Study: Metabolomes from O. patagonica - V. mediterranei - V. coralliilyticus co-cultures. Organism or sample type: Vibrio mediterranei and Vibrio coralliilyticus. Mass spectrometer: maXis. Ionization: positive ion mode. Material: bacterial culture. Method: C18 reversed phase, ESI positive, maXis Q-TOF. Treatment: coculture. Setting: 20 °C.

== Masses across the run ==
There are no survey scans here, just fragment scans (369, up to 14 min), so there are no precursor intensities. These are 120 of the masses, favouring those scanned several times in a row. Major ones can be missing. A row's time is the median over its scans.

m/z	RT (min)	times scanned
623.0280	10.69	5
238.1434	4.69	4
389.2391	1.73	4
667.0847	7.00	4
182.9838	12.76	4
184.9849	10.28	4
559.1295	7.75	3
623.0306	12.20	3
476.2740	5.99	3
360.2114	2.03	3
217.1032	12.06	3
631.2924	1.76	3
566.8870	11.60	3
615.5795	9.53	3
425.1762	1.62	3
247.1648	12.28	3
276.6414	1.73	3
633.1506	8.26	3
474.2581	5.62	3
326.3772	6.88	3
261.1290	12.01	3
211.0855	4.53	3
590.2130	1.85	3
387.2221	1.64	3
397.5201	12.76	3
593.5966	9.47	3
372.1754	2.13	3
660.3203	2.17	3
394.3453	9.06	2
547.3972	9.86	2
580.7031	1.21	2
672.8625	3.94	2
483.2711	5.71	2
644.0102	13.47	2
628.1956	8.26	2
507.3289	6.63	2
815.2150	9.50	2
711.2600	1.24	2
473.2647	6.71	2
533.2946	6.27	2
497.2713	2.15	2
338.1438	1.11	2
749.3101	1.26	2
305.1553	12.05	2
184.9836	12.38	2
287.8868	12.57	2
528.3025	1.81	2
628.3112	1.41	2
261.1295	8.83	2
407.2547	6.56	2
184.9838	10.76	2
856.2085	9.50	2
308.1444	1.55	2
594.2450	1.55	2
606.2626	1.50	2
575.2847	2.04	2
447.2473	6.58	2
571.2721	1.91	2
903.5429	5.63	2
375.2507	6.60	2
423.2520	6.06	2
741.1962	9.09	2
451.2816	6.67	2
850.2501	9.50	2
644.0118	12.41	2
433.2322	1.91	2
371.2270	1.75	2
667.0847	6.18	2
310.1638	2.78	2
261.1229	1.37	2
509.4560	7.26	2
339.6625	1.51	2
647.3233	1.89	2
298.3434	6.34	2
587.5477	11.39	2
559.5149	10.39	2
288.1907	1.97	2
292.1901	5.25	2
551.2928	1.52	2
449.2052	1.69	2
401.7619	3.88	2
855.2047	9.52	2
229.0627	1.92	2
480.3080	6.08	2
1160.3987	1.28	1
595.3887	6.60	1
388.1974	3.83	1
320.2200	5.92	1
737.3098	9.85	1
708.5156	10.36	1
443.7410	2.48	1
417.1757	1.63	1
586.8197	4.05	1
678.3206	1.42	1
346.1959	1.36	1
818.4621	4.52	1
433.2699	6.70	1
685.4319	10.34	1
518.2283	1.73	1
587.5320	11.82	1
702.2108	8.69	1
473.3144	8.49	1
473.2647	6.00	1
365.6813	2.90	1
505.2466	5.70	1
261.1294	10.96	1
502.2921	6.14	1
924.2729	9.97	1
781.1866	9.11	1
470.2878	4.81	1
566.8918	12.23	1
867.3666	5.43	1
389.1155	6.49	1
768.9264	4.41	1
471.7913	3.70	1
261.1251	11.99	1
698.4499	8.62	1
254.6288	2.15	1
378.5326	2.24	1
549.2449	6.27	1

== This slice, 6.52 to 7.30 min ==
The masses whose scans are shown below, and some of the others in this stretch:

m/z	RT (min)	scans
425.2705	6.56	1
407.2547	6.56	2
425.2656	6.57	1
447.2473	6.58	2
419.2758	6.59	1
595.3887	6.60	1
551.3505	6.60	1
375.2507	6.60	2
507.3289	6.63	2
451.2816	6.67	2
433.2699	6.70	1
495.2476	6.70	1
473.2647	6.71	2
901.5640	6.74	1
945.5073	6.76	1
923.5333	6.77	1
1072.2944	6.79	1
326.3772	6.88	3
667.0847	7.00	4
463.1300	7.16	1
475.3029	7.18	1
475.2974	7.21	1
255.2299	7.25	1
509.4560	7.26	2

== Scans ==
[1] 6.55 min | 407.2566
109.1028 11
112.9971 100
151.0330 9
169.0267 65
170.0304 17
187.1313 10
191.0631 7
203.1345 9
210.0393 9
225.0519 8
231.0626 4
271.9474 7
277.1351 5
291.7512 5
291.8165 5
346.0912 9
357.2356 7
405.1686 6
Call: Ion formula probably C20H40O6P+. A better scan would help confirm this. Much of the strong signal is not assigned to this ion.

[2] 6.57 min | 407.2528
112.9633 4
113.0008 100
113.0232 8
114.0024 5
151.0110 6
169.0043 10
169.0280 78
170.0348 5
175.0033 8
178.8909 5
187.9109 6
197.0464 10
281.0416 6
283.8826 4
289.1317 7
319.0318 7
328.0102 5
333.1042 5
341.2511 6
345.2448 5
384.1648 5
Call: Likely formula C20H39O6P ([M+H]+, ion C20H40O6P+). A better scan would help confirm this.
Ranked candidates: 0.11 CCCCCCCCCCCCCCCC(=O)OCC1COP(=O)(OC)O1 as [M+H]+ (in silico); 0.06 CCCCCCCCCCCCCCCC(=O)OCC(O)COP(=O)(O)OC as [M+H-H2O]+; 0.83 other
Fragment ions: m/z 113.0008 CH6O4P+; m/z 113.0232 C5H5O3+; m/z 169.0043 C7H6O3P+

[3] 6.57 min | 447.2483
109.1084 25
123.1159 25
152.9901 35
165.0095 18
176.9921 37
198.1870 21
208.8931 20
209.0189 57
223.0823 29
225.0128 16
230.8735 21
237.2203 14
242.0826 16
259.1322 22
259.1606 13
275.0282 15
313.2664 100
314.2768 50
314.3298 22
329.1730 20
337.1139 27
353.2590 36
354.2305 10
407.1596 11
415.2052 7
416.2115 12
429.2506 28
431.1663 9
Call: [M+Na]+ of C20H41O7P; a weak lead is CCCCCCCCCCCCCCCC(=O)OCC(O)COP(=O)(O)OC or something close to it. A better scan would help confirm this.
Fragment ions: m/z 176.9921 C3H7NaO5P+; m/z 209.0189 C4H11NaO6P+; m/z 225.0128 C4H11NaO7P+; m/z 259.1322 C9H24O6P+

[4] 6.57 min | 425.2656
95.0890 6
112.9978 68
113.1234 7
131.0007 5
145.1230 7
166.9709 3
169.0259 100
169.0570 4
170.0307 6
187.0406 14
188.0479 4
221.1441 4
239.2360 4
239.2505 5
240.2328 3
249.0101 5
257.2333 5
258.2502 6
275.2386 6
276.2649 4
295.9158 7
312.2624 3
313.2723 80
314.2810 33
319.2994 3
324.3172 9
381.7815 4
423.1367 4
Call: Elutes with scan 3, and the two masses fit one molecule, C20H41O7P, as [M+Na]+ there and [M+H]+ here. [M+H]+ of C20H41O7P; a weak lead is CCCCCCCCCCCCCCCC(=O)OCC(O)COP(=O)(O)OC or something close to it. Class: Glycerophospholipids.
Fragment ions: m/z 145.1230 C8H17O2+; m/z 169.0259 C4H10O5P+; m/z 275.2386 C19H31O+; m/z 313.2723 C19H37O3+

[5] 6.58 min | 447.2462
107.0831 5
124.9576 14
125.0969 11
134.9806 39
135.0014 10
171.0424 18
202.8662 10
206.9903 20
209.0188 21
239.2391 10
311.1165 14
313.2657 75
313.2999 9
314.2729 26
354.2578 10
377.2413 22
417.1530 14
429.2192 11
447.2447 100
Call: [M+Na]+ of C20H41O7P; a weak lead is CCCCCCCCCCCCCCCC(=O)OCC(O)COP(=O)(O)OC or something close to it. A better scan would help confirm this.
Fragment ions: m/z 125.0969 C8H13O+; m/z 134.9806 CH5NaO4P+; m/z 209.0188 C4H11NaO6P+; m/z 239.2391 C16H31O+; m/z 377.2413 C17H39NaO5P+ loss of C3H2O2; m/z 447.2447 precursor

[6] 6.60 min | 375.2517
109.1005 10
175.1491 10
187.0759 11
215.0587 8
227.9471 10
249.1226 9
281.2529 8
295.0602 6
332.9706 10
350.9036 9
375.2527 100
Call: Ion formula probably C21H36NaO4+. Another ion of the same compound would help confirm this.

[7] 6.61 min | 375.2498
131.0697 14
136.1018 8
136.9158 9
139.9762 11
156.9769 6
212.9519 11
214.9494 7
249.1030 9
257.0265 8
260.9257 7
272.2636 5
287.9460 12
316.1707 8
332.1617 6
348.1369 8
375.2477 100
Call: Ion formula probably C21H36NaO4+. Another ion of the same compound would help confirm this.

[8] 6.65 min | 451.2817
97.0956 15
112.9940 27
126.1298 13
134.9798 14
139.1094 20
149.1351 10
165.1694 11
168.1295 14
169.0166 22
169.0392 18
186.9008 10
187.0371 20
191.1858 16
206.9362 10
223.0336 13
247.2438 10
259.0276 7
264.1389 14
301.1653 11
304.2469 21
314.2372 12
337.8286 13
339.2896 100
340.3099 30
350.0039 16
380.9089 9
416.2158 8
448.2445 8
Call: Ion formula probably C22H44O7P+. A better scan would help confirm this. Much of the strong signal is not assigned to this ion.

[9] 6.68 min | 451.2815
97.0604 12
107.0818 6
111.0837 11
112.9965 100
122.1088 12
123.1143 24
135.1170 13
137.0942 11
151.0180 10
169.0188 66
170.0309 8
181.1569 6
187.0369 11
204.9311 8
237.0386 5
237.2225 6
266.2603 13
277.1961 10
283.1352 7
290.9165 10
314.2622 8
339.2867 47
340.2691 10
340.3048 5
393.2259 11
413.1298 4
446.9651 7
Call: Ion formula probably C22H44O7P+. A better scan would help confirm this.

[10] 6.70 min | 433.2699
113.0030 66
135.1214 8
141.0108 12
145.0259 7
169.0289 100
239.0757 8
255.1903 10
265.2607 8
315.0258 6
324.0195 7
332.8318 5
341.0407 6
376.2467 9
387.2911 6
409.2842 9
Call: Ion formula probably C22H42O6P+. Another ion of the same compound would help confirm this.

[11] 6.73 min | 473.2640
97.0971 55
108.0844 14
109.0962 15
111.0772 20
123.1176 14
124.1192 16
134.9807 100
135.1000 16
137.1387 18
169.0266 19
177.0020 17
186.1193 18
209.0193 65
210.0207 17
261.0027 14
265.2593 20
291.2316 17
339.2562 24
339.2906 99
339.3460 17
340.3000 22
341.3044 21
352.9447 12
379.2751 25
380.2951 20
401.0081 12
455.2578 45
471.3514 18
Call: Likely formula C22H43O7P ([M+Na]+, ion C22H43NaO7P+). Class: Glycerophospholipids.
Ranked candidates for C22H43O7P [M+Na]+: 0.38 CCCCCCCCC=CCCCCCCCC(=O)OCC(O)COP(=O)(O)OC; 0.04 CCCCCCCCC=CCCCCCCCC(=O)OC(CO)COP(=O)(O)OC; 0.58 other
Fragment ions: m/z 111.0772 C5H12NaO+; m/z 123.1176 C9H15+; m/z 134.9807 CH5NaO4P+; m/z 339.2562 C20H35O4+; m/z 339.2906 C21H39O3+; m/z 341.3044 C21H41O3+

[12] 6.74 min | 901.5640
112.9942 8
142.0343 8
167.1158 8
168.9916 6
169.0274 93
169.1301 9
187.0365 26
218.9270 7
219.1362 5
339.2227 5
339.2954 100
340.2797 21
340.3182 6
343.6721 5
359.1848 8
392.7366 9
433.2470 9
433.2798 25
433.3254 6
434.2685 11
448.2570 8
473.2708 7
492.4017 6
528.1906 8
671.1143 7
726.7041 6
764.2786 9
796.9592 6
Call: Elutes with scan 11, and together they fit one molecule, C22H43O7P, as [M+Na]+ there and [2M+H]+ here. The ion is then C44H87O14P2+.
Fragment ions: m/z 187.0365 C4H12O6P+

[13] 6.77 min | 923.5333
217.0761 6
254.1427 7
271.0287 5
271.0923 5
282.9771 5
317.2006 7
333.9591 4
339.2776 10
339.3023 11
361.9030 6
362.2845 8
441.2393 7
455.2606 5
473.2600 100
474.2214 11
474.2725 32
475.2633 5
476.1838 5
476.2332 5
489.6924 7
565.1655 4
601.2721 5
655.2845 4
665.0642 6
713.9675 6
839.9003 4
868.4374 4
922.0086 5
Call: Elutes with scan 11, and the two masses fit one molecule, C22H43O7P, as [M+Na]+ there and [2M+Na]+ here. The ion is then C44H86NaO14P2+.

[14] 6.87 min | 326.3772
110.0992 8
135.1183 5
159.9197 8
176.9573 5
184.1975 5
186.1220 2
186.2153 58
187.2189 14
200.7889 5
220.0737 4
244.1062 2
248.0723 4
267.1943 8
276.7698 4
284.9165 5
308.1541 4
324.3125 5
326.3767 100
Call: Ion formula probably C22H48N+. A better scan would help confirm this.

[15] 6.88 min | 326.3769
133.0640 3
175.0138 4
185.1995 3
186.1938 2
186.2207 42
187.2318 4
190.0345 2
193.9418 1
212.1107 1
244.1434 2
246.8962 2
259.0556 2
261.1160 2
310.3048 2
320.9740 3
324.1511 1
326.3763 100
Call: [M]+ of C22H48N; a weak lead is Didecyl-dimethylammonium, CCCCCCCCCC[N+](C)(C)CCCCCCCCCC or something close to it. Class: Organonitrogen compounds.
Fragment ions: m/z 186.2207 C12H28N+; m/z 326.3763 precursor

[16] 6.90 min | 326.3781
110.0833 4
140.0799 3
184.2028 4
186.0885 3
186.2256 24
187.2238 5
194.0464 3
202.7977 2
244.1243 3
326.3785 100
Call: [M]+ of C22H48N; a weak lead is Didecyl-dimethylammonium, CCCCCCCCCC[N+](C)(C)CCCCCCCCCC or something close to it.

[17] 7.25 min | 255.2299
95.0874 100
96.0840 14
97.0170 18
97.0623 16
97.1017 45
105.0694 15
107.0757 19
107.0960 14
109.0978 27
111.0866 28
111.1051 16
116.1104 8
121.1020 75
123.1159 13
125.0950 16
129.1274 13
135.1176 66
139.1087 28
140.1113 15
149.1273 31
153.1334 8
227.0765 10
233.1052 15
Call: Likely formula C16H30O2 ([M+H]+, ion C16H31O2+). Much of the strong signal is not assigned to this ion.

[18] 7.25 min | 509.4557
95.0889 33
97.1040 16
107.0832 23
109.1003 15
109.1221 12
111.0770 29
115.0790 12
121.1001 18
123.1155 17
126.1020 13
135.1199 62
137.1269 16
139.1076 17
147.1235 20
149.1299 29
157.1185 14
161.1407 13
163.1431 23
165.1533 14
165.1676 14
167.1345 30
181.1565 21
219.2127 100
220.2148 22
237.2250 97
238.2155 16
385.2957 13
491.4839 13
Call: Elutes with scan 17, and together they fit one molecule, C16H30O2, as [M+H]+ there and [2M+H]+ here. So this ion is probably C32H61O4+.

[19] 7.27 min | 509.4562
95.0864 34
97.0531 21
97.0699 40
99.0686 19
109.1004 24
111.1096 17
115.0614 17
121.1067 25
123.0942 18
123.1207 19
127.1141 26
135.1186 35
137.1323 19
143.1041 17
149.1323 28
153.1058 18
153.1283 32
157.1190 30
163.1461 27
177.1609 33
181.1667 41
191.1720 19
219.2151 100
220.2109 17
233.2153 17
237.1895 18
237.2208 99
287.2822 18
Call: Appears at about the same time as scan 17, and the two masses fit one molecule, C16H30O2, as [M+H]+ there and [2M+H]+ here. The ion is then C32H61O4+.

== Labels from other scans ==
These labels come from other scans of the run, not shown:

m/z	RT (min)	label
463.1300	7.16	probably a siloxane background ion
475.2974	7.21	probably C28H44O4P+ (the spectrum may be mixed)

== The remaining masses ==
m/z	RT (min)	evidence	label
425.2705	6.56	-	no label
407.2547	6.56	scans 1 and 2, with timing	probably [M+H-H2O]+ of the molecule that gives 425.2656 (tentatively CCCCCCCCCCCCCCCC(=O)OCC(O)COP(=O)(O)OC or an isomer)
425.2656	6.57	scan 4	tentatively CCCCCCCCCCCCCCCC(=O)OCC(O)COP(=O)(O)OC or an isomer, C20H41O7P [M+H]+
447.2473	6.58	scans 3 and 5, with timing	probably [M+Na]+ of the molecule that gives 425.2656 (tentatively CCCCCCCCCCCCCCCC(=O)OCC(O)COP(=O)(O)OC or an isomer)
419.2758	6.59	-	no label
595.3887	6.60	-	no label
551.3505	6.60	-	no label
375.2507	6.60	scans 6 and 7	tentatively C21H36NaO4+
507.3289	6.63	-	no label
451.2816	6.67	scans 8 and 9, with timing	probably [M+H]+ of the molecule that gives 473.2647 (C22H43O7P)
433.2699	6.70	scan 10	tentatively C22H42O6P+
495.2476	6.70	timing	probably [M+2Na-H]+ of the molecule that gives 473.2647 (C22H43O7P)
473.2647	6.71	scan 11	probably C22H43O7P [M+Na]+
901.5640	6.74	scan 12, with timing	probably [2M+H]+ of the molecule that gives 473.2647 (C22H43O7P)
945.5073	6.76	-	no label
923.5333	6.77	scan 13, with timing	probably [2M+Na]+ of the molecule that gives 473.2647 (C22H43O7P)
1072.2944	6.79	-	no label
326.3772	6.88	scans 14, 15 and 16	tentatively Didecyl-dimethylammonium or an isomer, C22H48N [M]+, usually a lab contaminant
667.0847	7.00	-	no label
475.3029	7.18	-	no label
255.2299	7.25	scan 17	probably C16H30O2 [M+H]+ (the spectrum may be mixed)
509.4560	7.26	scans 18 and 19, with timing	probably [2M+H]+ of the molecule that gives 255.2299 (C16H30O2)

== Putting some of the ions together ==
- At 6.57 min, 3 masses probably come from one molecule, tentatively CCCCCCCCCCCCCCCC(=O)OCC(O)COP(=O)(O)OC or an isomer (C20H41O7P): 425.2656 [M+H]+, 447.2473 [M+Na]+ and 407.2547 [M+H-H2O]+.
- At 6.71 min, 5 masses probably come from one molecule, C22H43O7P: 473.2647 [M+Na]+, 451.2816 [M+H]+, 495.2476 [M+2Na-H]+, 901.5640 [2M+H]+ and 923.5333 [2M+Na]+.
- At 7.25 min, 2 masses probably come from one molecule, C16H30O2: 255.2299 [M+H]+ and 509.4560 [2M+H]+.